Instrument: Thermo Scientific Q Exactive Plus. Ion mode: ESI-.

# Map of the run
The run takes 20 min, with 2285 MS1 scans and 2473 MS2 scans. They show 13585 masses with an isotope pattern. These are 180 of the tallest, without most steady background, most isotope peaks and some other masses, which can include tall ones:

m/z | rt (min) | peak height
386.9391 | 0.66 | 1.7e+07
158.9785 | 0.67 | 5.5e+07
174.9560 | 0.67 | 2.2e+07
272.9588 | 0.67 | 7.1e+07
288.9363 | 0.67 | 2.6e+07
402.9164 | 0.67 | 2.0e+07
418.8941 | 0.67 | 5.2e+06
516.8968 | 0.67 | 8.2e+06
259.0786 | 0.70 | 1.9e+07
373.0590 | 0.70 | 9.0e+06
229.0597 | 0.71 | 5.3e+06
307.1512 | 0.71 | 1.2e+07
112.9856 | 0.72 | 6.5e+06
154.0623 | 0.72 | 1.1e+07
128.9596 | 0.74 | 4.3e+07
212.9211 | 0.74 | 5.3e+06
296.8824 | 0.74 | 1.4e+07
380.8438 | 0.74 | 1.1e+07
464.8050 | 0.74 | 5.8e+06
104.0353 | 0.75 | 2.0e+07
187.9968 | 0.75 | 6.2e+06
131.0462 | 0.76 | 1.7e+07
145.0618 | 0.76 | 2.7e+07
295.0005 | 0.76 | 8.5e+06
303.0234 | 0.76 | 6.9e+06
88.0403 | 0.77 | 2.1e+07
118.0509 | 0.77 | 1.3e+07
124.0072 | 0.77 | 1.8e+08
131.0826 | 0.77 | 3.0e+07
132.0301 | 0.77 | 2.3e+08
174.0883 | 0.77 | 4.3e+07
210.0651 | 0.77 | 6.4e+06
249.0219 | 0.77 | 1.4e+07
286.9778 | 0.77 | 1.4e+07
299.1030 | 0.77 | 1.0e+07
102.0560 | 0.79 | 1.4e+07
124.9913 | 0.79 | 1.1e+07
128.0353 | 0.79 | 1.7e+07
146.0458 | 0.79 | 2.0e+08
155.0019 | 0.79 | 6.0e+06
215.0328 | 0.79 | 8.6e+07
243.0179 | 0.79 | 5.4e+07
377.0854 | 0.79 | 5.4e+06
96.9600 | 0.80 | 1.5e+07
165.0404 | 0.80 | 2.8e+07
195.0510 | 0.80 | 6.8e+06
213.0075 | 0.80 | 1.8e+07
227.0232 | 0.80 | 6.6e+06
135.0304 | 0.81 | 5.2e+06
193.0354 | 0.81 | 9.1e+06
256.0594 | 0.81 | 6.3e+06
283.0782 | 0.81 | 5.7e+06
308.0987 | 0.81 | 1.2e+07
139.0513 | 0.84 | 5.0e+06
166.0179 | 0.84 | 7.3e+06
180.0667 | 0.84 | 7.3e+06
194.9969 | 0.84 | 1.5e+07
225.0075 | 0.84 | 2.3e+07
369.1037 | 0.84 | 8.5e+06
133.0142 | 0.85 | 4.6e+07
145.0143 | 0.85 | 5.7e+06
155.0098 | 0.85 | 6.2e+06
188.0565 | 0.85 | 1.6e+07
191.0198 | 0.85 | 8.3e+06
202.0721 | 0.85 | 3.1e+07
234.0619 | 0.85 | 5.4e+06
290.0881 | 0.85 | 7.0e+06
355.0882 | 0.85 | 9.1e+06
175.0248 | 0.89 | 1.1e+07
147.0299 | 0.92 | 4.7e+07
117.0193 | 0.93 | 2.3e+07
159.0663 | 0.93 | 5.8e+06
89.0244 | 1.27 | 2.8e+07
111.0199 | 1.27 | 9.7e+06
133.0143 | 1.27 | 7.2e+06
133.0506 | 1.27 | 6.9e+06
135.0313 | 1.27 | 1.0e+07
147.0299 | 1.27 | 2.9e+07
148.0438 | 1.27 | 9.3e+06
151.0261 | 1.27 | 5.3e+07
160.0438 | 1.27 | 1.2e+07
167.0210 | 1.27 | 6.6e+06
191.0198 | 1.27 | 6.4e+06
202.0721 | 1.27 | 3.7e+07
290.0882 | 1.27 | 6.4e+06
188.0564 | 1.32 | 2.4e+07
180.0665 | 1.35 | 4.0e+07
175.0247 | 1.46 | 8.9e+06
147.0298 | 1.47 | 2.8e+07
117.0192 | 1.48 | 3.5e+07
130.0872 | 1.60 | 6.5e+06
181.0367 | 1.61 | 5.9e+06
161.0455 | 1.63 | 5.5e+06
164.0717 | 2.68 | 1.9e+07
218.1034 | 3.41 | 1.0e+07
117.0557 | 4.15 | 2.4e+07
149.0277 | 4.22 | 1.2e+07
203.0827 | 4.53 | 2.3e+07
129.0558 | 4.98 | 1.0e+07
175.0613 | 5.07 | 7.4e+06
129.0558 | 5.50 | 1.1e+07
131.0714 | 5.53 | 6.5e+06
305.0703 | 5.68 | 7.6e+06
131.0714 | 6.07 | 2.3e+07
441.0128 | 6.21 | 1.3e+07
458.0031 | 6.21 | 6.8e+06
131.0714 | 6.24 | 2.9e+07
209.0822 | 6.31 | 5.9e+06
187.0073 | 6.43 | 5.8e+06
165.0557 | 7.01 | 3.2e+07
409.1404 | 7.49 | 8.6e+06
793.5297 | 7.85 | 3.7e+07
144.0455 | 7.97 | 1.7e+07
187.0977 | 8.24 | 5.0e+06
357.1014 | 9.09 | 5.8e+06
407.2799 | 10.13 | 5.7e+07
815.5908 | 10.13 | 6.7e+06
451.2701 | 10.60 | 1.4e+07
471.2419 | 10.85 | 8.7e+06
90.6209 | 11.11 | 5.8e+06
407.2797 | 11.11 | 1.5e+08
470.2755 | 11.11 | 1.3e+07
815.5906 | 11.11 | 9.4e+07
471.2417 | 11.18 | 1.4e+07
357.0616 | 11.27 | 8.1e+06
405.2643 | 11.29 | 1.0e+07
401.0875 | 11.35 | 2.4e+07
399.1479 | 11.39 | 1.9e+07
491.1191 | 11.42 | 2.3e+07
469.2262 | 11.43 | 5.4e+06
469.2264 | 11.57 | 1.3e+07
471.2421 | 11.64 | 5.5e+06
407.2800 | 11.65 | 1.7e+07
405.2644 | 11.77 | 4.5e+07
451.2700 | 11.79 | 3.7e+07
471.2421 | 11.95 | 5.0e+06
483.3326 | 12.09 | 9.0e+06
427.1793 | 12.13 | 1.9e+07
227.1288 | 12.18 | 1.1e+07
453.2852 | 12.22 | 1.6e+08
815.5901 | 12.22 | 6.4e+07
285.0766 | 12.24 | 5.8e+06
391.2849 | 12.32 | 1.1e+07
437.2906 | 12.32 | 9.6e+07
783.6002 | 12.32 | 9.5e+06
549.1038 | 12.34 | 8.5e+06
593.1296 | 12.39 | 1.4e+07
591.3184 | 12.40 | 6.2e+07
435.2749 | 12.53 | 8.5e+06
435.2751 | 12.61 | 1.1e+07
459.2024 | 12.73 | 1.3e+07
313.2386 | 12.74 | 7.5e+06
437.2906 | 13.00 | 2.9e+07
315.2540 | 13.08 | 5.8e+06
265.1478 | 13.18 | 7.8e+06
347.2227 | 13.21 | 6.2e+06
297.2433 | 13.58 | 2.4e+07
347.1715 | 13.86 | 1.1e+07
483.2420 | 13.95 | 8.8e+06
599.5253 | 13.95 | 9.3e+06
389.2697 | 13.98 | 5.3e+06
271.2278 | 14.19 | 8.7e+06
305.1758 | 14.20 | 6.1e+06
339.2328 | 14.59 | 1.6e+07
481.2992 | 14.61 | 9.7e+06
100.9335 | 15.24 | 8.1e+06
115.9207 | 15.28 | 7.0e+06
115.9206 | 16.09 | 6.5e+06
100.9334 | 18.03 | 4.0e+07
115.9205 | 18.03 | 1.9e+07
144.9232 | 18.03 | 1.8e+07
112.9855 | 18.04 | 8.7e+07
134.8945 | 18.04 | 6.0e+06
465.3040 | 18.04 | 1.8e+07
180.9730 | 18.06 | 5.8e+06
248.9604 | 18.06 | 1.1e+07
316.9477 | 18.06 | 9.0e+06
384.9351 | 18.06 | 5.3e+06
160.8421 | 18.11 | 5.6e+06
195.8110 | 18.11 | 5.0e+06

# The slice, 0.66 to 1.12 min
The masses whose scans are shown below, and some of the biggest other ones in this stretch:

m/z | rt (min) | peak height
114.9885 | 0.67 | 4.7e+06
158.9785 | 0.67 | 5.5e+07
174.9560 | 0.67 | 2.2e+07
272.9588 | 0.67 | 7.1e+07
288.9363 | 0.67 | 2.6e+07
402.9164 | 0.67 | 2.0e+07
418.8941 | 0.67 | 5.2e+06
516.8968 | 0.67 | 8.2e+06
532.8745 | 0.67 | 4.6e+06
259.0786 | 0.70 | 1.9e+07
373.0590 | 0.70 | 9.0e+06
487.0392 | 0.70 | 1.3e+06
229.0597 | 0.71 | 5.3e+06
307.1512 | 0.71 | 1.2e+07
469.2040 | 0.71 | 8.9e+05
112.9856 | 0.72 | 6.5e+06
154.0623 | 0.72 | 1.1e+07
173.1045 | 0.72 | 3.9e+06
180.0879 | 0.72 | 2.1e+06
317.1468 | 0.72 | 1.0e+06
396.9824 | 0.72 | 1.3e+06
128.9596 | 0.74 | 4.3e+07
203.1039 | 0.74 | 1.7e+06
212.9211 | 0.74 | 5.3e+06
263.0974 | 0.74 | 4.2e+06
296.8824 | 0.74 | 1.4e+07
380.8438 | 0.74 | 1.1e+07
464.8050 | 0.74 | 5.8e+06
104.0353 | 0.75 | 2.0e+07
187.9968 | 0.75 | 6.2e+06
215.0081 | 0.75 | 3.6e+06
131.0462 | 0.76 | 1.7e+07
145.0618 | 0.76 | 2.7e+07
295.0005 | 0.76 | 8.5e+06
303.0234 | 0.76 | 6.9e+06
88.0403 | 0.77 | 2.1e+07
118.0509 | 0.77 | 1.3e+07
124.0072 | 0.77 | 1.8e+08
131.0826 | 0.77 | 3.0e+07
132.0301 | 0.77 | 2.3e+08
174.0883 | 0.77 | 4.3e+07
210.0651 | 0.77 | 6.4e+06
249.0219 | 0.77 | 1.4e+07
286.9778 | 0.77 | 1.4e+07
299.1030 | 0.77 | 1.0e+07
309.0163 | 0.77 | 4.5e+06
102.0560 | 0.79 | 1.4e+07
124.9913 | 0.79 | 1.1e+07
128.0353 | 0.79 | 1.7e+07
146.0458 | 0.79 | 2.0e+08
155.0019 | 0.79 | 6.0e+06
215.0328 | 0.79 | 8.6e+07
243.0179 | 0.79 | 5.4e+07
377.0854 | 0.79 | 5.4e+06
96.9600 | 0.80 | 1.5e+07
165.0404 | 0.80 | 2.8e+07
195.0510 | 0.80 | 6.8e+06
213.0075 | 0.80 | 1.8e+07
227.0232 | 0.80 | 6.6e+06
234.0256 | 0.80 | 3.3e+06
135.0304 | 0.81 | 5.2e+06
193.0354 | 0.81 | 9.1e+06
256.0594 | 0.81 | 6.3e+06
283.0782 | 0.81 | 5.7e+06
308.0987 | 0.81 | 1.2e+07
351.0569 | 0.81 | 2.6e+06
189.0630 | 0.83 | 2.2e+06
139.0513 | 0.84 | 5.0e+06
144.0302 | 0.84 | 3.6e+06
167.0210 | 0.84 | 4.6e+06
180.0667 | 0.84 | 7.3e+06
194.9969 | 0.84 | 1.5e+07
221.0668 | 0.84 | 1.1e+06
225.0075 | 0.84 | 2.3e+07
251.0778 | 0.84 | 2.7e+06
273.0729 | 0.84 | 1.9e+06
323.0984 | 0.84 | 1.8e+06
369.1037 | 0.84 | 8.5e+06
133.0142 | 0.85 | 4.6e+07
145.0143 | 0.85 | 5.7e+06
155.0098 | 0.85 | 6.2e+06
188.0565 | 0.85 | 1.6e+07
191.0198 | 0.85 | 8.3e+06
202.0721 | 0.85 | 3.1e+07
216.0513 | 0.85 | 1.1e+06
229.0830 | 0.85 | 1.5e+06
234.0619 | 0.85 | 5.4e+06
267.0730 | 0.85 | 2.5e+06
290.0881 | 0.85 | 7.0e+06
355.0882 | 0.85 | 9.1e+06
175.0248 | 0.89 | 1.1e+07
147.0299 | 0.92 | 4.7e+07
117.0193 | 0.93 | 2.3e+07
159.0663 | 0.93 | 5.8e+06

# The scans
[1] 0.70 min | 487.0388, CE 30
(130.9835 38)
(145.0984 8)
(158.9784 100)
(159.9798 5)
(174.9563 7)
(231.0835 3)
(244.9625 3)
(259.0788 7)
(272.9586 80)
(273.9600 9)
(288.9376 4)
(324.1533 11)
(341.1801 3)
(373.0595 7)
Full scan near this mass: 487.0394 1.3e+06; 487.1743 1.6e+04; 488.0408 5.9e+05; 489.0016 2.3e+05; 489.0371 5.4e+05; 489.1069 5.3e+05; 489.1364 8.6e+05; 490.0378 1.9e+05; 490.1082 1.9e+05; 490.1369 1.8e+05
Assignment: Likely inorganic or metal-containing ion. Confidence 0.80.

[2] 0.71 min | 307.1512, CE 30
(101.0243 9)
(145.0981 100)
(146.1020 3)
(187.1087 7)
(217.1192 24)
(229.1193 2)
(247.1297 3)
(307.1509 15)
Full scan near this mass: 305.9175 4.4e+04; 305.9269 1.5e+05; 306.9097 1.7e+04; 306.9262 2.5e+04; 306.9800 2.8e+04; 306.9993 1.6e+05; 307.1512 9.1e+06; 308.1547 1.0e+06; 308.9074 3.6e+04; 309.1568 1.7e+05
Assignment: The ion is C12H23N2O7-. Confidence 1.00. Class: Carboxylic acids and derivatives.

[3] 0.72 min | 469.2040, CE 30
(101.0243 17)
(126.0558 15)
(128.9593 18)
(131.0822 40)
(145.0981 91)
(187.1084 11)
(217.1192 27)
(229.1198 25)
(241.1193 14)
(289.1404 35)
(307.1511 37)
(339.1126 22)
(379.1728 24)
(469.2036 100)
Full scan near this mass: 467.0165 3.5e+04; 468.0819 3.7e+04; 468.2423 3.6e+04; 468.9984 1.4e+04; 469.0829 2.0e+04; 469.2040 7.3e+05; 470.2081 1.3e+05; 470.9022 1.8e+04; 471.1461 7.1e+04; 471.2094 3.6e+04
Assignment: Ion C18H33N2O12-, likely [M-H]- of C18H34N2O12; structure open. Confidence 0.95.
Structure candidates for C18H34N2O12 [M-H]-, most likely first:
NC(CCCCNCC(=O)C(O)C(OC1OC(CO)C(O)C(O)C1O)C(O)CO)C(=O)O, p=13%
NC(CCCCNCC1(O)OCC(O)C(OC2OC(CO)C(O)C(O)C2O)C1O)C(=O)O, p=7%
O=C(O)C(CCCCNCC(=O)C(O)C(O)C(O)CO)NCC(=O)C(O)C(O)C(O)CO, p=6%
none of these, p=74%

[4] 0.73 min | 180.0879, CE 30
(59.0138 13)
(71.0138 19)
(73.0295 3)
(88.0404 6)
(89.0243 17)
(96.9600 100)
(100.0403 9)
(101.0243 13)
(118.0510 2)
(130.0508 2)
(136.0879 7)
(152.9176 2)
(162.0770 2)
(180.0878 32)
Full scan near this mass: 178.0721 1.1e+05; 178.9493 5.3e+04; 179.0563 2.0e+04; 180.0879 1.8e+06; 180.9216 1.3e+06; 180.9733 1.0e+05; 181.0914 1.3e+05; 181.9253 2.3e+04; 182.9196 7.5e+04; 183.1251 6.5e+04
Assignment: Precursor loses C3H9NO2 to 89.0243. Ion C6H14NO5-, likely [M-H]- of C6H15NO5; structure open. Some main peaks are unassigned, so the spectrum may be mixed.

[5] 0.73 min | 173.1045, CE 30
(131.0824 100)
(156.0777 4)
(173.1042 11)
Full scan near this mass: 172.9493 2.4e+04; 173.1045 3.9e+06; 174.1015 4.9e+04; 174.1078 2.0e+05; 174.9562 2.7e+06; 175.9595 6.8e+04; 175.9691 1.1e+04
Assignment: Assigned product ions: 156.0777 C6H10N3O2-, 131.0824 C5H11N2O2-. The ion is C6H13N4O2-. Confidence 1.00. Class: Carboxylic acids and derivatives.

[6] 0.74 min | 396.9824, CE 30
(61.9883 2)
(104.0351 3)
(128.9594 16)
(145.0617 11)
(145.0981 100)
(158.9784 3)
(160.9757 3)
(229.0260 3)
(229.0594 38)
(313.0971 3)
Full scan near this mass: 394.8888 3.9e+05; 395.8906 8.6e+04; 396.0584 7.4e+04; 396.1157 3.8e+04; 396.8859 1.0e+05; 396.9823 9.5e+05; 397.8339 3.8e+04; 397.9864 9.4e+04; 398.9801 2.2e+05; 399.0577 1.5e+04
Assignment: No confident formula. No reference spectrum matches.

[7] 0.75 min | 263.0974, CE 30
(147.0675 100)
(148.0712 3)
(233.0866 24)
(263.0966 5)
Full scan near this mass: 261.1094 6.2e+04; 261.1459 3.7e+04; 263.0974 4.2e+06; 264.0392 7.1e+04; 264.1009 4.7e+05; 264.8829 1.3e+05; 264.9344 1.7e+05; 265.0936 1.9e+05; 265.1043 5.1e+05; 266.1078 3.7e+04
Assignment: Ion C12H15N4OS-, likely [M-H]- of C12H16N4OS; structure open. Confidence 0.97.

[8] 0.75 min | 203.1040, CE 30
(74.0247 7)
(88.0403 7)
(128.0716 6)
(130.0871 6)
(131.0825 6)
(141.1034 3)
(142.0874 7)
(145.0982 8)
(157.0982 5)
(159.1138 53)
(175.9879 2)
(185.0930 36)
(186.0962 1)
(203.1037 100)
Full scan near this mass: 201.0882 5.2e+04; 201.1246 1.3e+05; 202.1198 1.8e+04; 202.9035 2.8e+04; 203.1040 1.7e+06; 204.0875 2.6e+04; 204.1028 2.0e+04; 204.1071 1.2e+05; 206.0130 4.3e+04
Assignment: The ion is C8H15N2O4-. Confidence 1.00. Class: Carboxylic acids and derivatives.

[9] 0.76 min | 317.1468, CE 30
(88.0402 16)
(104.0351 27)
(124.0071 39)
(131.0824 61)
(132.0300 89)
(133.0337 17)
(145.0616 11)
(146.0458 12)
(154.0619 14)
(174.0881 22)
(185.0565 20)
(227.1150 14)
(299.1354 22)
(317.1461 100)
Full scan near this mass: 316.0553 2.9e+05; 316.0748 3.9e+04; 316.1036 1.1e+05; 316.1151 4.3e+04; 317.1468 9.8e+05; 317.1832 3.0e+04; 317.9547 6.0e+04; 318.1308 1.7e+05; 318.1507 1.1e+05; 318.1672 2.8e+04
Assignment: Ion C12H21N4O6-, likely [M-H]- of C12H22N4O6; structure open. Confidence 0.94.
Structure candidates for C12H22N4O6 [M-H]-, most likely first:
Imidazolone A, NC(CCCN=C1NC(=O)C(CC(O)C(O)CO)N1)C(=O)O, p=8%
NCCCC(NC(=O)CNC(=O)C(N)CCC(=O)O)C(=O)O (in silico), p=3%
none of these, p=89%

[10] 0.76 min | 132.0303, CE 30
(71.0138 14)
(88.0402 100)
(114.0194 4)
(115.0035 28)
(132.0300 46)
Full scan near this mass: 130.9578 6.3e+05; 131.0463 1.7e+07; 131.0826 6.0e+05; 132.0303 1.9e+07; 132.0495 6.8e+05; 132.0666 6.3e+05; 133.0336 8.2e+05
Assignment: Assigned ions: 115.0035 C4H3O4-, 88.0402 C3H6NO2-. The ion is C4H6NO4-. Confidence 1.00. Class: Carboxylic acids and derivatives.

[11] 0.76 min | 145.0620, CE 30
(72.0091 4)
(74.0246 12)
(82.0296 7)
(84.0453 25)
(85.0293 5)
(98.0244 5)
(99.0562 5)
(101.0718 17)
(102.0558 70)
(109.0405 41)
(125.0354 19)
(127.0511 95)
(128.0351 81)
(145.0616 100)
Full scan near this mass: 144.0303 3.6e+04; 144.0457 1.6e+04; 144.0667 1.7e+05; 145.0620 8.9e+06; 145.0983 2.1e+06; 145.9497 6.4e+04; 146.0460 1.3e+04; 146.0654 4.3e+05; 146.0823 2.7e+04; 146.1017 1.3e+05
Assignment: [M-H]-, C5H10N2O3, NC(=O)CCC(N)C(=O)O, Glutamine [level 2]. Class: Organic acids and derivatives > Carboxylic acids and derivatives.

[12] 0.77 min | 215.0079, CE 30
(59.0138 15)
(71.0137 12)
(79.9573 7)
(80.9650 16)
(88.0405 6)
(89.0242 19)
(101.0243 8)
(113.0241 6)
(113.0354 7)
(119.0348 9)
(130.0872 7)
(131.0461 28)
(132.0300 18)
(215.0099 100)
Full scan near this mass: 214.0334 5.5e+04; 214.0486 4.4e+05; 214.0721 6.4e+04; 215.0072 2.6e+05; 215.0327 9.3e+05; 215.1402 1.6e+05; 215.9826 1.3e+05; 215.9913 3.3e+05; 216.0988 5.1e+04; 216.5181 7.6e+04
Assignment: No confident formula. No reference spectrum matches. The spectrum may be mixed.

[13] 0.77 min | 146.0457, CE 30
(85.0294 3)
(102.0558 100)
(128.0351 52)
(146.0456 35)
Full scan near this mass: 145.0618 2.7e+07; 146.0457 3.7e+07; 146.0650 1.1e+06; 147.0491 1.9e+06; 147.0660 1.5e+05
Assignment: Fragment formulas: 128.0351 C5H6NO3-, 102.0558 C4H8NO2-. The ion is C5H8NO4-. Confidence 1.00. Class: Carboxylic acids and derivatives. Possibly formed in the source.

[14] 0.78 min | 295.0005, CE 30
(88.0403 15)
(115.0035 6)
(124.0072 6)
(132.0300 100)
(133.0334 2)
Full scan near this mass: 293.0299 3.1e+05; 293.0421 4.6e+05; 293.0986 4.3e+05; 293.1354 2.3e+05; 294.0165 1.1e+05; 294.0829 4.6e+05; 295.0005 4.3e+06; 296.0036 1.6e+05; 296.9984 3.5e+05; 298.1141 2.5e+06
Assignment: C6H9N4O6P2- fits the precursor's mass; [M-H]- of C6H10N4O6P2. Structure not assigned.

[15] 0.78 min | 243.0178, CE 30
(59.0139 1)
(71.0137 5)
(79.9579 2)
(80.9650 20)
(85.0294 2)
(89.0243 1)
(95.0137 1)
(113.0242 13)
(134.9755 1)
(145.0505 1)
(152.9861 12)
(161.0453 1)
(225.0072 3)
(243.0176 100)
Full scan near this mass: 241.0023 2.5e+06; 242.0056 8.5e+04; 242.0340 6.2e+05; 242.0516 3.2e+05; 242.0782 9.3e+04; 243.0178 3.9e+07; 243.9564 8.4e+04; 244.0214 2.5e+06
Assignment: Assigned product ions: 113.0242 C5H5O3-, 80.9650 HO3S-. Ion C6H11O8S-, likely [M-H]- of C6H12O8S; structure open. Confidence 0.77. Class: Organooxygen compounds.
Structure candidates for C6H12O8S [M-H]-, most likely first:
6-deoxy-6-sulfo-fructofuranose, O=S(=O)(O)CC1OC(O)(CO)C(O)C1O, p=8%
O=S(=O)(O)C1C(O)C(O)OC(CO)C1O (in silico), p=3%
none of these, p=89%

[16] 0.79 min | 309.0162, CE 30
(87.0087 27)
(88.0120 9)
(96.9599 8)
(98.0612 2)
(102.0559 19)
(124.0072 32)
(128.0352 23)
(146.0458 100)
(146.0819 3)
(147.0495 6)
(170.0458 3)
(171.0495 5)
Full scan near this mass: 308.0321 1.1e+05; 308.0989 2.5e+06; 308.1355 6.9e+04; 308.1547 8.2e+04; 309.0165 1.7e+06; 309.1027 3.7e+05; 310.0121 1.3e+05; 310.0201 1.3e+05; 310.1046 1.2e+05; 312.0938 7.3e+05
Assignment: Tentative formulas, best first: C7H11N4O6P2-, score 0.72. Top candidate: [M-H]- of C7H12N4O6P2. Assuming C7H11N4O6P2-: assigned ions: 128.0352 C5H6NO3-, 87.0087 C3H3O3-. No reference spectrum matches.

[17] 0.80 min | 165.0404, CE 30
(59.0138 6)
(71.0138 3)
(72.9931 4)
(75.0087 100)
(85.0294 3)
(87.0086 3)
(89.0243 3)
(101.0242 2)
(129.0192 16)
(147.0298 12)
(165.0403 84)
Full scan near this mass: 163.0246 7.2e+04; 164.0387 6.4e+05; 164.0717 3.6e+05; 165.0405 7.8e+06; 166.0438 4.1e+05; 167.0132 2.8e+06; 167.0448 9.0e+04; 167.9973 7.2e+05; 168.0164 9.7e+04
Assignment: The ion is C5H9O6-. Confidence 1.00. Class: Organooxygen compounds.

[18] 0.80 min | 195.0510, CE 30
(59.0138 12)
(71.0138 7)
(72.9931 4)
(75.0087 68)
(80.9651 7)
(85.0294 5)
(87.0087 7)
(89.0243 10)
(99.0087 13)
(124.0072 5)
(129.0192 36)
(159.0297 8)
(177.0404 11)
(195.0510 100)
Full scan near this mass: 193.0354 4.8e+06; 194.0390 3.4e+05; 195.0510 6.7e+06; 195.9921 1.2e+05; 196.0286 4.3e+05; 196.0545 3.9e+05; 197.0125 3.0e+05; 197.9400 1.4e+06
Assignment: C6H12O7, [M-H]-: Gluconic acid or an isomer (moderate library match). O=C(O)C(O)C(O)C(O)C(O)CO Isomers are not excluded. Class: Organic oxygen compounds / Organooxygen compounds.

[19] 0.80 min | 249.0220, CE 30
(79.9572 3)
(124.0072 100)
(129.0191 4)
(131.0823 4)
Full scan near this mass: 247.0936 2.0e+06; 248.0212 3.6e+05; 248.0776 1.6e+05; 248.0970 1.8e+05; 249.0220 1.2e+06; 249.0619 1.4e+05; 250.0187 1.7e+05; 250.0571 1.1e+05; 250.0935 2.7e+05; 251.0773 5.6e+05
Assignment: The ion is C4H13N2O6S2-. Confidence 0.92.

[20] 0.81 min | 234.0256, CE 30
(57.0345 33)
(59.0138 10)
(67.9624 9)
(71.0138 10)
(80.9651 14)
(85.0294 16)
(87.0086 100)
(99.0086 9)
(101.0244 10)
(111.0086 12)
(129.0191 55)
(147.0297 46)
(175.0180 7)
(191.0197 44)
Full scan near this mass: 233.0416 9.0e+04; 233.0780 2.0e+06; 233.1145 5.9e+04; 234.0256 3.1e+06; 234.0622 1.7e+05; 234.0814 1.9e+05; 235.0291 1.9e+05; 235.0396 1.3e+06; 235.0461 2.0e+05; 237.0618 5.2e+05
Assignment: Assigned product ions: 191.0197 C6H7O7-, 147.0297 C5H7O5-, 129.0191 C5H5O4-, 87.0086 C3H3O3-. Ion C7H8NO8-, likely [M-H]- of C7H9NO8; structure open. Confidence 0.93.

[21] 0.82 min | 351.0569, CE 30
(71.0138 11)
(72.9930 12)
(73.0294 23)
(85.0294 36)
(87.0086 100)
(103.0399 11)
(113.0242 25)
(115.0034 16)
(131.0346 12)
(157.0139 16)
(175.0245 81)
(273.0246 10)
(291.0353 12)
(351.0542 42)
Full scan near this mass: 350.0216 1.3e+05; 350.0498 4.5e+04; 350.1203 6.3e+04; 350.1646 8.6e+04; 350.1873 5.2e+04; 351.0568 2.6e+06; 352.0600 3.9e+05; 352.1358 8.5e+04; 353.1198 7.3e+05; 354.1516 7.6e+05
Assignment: The ion is C12H15O12-. Confidence 1.00.

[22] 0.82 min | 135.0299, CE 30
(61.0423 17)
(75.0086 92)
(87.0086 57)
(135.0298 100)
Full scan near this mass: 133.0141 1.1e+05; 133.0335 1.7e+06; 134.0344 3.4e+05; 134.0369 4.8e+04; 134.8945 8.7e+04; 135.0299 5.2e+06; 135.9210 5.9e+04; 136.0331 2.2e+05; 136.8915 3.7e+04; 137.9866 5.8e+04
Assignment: The ion is C4H7O5-. Confidence 1.00.

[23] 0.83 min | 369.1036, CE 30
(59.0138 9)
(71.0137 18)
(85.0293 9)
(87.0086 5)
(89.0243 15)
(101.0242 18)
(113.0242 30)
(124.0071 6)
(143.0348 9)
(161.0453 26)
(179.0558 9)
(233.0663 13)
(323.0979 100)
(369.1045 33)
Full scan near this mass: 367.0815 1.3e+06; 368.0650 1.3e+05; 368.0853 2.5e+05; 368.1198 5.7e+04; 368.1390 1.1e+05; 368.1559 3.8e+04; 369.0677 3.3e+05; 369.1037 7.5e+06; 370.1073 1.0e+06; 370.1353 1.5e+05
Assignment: The ion is C13H21O12-. Confidence 1.00.

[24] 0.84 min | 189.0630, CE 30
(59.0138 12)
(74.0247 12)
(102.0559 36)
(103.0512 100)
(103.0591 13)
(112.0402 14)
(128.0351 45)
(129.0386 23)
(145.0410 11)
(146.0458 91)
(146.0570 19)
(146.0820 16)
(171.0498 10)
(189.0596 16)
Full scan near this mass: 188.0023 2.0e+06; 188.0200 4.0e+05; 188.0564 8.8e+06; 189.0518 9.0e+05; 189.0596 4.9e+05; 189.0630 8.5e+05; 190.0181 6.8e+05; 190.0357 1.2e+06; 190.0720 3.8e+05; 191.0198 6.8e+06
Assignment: Fragment formulas: 146.0570 C4H8N3O3-, 103.0512 C3H7N2O2-, 102.0559 C4H8NO2-, 74.0247 C2H4NO2-, 59.0138 C2H3O2-. Tentative composition C5H9N4O4-. The spectrum may be mixed.

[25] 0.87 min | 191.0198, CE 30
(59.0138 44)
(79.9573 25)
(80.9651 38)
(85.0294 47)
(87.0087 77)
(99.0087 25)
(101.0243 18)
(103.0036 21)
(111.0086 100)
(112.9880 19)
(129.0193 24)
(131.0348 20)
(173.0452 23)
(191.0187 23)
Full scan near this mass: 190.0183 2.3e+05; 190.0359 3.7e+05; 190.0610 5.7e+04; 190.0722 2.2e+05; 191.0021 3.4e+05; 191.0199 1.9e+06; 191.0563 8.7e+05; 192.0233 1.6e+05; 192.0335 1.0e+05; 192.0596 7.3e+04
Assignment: The ion is C6H7O7-. A better scan would help confirm this. Confidence 0.98.

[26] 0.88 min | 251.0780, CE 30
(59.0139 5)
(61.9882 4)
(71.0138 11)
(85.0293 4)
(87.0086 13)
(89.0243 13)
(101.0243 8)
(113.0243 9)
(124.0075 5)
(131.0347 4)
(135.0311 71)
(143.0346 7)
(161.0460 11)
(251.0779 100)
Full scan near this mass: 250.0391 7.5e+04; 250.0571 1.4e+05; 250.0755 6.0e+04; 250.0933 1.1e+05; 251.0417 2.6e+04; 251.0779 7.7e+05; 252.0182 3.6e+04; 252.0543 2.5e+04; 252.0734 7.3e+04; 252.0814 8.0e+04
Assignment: The ion is C10H11N4O4-. Confidence 0.94.

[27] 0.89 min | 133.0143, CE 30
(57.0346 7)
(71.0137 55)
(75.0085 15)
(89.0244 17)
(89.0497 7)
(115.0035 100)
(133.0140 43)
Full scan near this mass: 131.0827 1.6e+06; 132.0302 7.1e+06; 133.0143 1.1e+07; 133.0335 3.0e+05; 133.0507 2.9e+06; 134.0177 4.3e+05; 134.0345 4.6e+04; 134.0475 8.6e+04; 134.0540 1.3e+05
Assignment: Peaks explained: 115.0035 C4H3O4-, 89.0244 C3H5O3-, 71.0137 C3H3O2-. The ion is C4H5O5-. Confidence 1.00.

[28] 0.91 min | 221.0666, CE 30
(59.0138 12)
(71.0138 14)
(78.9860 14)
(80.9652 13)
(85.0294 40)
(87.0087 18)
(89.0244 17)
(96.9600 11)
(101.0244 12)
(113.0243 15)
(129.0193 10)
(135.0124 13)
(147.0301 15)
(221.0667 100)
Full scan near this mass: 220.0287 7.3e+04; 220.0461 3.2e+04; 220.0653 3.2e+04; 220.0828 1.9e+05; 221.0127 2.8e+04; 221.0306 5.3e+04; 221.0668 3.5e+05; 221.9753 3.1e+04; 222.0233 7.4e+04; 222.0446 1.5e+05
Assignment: The ion is C8H13O7-. Confidence 0.99.

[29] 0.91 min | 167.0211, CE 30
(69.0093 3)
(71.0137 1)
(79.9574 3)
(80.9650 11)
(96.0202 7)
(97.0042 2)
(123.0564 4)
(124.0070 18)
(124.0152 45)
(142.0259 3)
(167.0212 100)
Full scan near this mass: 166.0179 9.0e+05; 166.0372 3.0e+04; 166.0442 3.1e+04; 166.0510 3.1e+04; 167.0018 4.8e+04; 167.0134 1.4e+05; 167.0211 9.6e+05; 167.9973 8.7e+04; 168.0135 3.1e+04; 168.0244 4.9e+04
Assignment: Assigned product ions: 124.0152 C4H2N3O2-, 96.0202 C3H2N3O-. Ion C5H3N4O3-, likely [M-H]- of C5H4N4O3; structure open. Confidence 0.99.
Structure candidates for C5H4N4O3 [M-H]-, most likely first:
Uric acid, O=c1[nH]c(=O)c2[nH]c(O)nc2[nH]1, p=25%
7-oxido-3,7-dihydropurin-7-ium-2,6-dione, O=c1[nH]c2c(c(=O)[nH]1)[NH+]([O-])C=N2, p=5%
none of these, p=70%

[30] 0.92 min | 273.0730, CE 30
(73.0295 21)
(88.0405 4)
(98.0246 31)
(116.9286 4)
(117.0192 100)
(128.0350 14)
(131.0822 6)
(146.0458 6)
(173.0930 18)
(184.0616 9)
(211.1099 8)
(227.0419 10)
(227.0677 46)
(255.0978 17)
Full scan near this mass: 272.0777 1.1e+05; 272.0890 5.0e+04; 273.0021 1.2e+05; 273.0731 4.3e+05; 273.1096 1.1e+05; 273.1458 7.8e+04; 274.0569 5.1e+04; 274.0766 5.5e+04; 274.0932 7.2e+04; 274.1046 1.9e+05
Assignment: Peaks explained: 227.0677 C9H11N2O5-, 117.0192 C4H5O4-, 98.0246 C4H4NO2-, 73.0295 C3H5O2-. The ion is C10H13N2O7-. Confidence 0.98.

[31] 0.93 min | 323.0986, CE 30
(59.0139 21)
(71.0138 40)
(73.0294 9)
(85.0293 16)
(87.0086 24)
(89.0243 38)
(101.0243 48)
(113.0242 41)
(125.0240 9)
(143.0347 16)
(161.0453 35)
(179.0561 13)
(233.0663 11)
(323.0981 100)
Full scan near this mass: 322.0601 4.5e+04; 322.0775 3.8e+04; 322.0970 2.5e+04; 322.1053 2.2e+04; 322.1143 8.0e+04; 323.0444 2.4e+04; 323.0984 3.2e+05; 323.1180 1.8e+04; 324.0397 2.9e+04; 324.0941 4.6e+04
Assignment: Elutes with scan 23, whose fragments include this mass, so it may be a piece formed before the scan. From this scan alone: Assigned product ions: 113.0242 C5H5O3-, 101.0243 C4H5O3-, 71.0138 C3H3O2-. The ion is C12H19O10-. Confidence 1.00.

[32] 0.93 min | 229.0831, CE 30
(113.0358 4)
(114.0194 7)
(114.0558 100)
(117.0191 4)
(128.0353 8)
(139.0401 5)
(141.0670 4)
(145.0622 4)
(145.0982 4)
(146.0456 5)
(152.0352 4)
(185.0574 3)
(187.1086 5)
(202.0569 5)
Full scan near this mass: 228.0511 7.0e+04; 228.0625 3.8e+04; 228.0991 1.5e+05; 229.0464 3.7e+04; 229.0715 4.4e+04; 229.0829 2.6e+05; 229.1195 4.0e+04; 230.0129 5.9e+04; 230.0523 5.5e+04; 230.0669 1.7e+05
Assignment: Ion C9H13N2O5-, likely [M-H]- of C9H14N2O5; structure open. Confidence 0.96. Class: Carboxylic acids and derivatives.
Structure candidates for C9H14N2O5 [M-H]-, most likely first:
Aspartyl-proline, NC(CC(=O)O)C(=O)N1CCCC1C(=O)O, p=48%
none of these, p=52%

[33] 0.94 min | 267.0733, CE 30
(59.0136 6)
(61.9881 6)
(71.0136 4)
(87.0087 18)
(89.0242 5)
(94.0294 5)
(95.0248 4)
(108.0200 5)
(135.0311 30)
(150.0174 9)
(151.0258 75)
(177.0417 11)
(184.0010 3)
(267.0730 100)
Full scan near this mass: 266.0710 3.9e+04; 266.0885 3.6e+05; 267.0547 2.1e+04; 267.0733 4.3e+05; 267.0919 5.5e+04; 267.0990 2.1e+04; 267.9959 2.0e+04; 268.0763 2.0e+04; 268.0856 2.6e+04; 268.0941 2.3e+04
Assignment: Fragments: 177.0417 C7H5N4O2-, 151.0258 C5H3N4O2-, 135.0311 C5H3N4O-, 94.0294 C5H4NO-, 87.0087 C3H3O3-, 59.0136 C2H3O2-. The ion is C10H11N4O5-. Confidence 0.99. Class: Purine nucleosides.

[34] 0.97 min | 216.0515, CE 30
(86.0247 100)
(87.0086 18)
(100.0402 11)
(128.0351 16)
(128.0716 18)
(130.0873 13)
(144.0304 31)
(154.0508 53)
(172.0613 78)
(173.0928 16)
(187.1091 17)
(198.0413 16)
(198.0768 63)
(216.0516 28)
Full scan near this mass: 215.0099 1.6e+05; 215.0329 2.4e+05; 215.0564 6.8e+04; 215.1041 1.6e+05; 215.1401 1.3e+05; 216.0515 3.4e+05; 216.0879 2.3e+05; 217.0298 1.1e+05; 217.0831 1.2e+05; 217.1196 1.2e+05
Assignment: The ion is C8H10NO6-. Confidence 1.00. Class: Carboxylic acids and derivatives.

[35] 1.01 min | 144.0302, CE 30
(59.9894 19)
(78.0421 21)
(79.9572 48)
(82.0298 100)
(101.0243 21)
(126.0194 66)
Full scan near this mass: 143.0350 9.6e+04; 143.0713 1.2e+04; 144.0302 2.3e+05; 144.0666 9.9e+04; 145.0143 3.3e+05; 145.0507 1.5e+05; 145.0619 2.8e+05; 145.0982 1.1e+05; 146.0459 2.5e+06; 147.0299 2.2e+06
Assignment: Fragment formulas: 126.0194 C5H4NO3-, 101.0243 C4H5O3-, 82.0298 C4H4NO-. The ion is C5H6NO4-. Confidence 1.00.

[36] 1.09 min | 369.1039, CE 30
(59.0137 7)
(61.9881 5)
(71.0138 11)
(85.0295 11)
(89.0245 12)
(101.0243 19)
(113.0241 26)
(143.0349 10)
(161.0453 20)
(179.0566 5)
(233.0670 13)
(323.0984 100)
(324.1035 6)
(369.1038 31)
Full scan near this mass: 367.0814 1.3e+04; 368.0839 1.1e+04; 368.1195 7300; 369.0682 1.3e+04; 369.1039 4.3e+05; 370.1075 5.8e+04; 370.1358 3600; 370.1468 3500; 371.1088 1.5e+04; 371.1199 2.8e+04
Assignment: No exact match. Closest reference: Trehalose, OCC1OC(OC2OC(CO)C(O)C(O)C2O)C(O)C(O)C1O ([M+HCOO]- 387.1144), shifted by -18.0106 (-H2O). Ion formula C13H21O12-. The formula is firmer than the structure.

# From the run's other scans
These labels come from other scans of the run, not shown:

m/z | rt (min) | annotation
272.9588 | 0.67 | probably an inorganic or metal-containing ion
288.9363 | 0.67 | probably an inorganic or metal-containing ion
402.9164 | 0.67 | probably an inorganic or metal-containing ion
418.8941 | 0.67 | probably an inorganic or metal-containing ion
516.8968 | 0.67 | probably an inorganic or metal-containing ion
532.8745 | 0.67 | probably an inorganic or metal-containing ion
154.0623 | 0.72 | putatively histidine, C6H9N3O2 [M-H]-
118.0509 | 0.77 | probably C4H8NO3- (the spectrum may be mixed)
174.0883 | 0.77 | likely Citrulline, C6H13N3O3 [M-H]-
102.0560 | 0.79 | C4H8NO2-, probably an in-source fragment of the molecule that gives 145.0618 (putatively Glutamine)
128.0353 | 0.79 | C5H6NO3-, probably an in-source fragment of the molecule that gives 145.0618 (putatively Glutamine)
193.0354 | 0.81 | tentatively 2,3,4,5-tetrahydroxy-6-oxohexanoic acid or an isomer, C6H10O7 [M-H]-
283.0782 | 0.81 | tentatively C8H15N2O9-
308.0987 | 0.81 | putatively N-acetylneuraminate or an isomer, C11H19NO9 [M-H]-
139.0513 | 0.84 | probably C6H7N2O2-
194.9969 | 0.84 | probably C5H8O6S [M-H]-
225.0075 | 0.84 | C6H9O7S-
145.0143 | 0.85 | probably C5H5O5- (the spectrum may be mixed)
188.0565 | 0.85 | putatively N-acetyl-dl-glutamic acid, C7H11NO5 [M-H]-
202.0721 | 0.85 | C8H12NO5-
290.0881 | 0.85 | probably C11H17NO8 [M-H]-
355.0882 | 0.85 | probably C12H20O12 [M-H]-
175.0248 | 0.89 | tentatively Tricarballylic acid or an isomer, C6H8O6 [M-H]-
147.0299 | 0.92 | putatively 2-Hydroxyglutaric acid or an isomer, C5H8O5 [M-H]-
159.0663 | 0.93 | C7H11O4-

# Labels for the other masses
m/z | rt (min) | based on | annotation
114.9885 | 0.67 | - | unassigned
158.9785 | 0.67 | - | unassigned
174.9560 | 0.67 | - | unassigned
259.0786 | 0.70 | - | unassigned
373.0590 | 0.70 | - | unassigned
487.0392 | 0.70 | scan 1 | probably an inorganic or metal-containing ion
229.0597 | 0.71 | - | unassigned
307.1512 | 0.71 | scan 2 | C12H23N2O7-
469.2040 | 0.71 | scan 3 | probably C18H34N2O12 [M-H]-
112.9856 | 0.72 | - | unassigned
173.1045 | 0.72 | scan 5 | C6H13N4O2-
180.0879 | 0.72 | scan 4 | probably C6H15NO5 [M-H]- (the spectrum may be mixed)
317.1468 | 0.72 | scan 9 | probably C12H22N4O6 [M-H]-
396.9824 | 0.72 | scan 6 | unassigned
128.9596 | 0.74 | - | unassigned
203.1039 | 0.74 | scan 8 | C8H15N2O4-
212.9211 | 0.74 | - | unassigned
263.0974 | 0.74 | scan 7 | probably C12H16N4OS [M-H]-
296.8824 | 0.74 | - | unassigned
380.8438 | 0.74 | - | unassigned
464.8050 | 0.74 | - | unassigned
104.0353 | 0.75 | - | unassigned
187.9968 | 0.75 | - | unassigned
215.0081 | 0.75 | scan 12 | unassigned
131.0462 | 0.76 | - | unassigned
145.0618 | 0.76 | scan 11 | putatively Glutamine, C5H10N2O3 [M-H]-
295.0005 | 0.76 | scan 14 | probably C6H10N4O6P2 [M-H]-
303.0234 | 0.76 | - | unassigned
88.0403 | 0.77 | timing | probably an in-source fragment of the molecule that gives 132.0301 (C4H6NO4-)
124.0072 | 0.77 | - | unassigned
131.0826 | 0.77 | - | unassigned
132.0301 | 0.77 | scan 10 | C4H6NO4-
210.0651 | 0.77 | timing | probably [M+Cl]- of the molecule that gives 174.0883 (likely Citrulline)
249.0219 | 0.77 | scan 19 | C4H13N2O6S2-
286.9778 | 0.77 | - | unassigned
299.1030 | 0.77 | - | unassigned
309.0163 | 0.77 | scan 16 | unassigned
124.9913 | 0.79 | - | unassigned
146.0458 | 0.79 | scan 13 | C5H8NO4-
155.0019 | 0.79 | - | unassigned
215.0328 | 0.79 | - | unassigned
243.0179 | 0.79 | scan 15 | probably C6H12O8S [M-H]-
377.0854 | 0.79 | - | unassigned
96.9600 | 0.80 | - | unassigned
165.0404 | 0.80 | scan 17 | C5H9O6-
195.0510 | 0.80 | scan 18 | tentatively Gluconic acid or an isomer, C6H12O7 [M-H]-
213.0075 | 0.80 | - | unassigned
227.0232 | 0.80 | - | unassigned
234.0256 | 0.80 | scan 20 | probably C7H9NO8 [M-H]-
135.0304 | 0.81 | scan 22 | C4H7O5-
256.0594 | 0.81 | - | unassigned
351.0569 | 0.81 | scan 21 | C12H15O12-
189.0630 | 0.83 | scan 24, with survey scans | probably an isotope peak of 188.0565, and not the ion that its scan alone suggests
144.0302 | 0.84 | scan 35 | C5H6NO4-
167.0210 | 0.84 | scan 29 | probably C5H4N4O3 [M-H]-
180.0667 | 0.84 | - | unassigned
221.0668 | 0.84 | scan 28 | C8H13O7-
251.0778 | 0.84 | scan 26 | C10H11N4O4-
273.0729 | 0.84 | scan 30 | C10H13N2O7-
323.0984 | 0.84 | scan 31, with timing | C12H19O10-, probably an in-source fragment of the molecule that gives 369.1037 (C13H21O12-)
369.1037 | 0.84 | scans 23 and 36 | C13H21O12-
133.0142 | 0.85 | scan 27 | C4H5O5-
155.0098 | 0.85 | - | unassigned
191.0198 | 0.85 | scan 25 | probably C6H7O7-
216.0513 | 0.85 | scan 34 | C8H10NO6-
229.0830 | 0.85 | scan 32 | probably C9H14N2O5 [M-H]-
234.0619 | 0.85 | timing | probably [M+HCOO]- of the molecule that gives 188.0565 (putatively N-acetyl-dl-glutamic acid)
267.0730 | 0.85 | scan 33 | C10H11N4O5-
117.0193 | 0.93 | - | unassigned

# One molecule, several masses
- At 0.76 min, 3 masses probably come from one molecule, putatively Glutamine (C5H10N2O3): 145.0618 [M-H]-, 102.0560 fragment and 128.0353 fragment.
- At 0.77 min, 2 masses probably come from one molecule, likely Citrulline (C6H13N3O3): 174.0883 [M-H]- and 210.0651 [M+Cl]-.
- At 0.85 min, 2 masses probably come from one molecule, putatively N-acetyl-dl-glutamic acid (C7H11NO5): 188.0565 [M-H]- and 234.0619 [M+HCOO]-.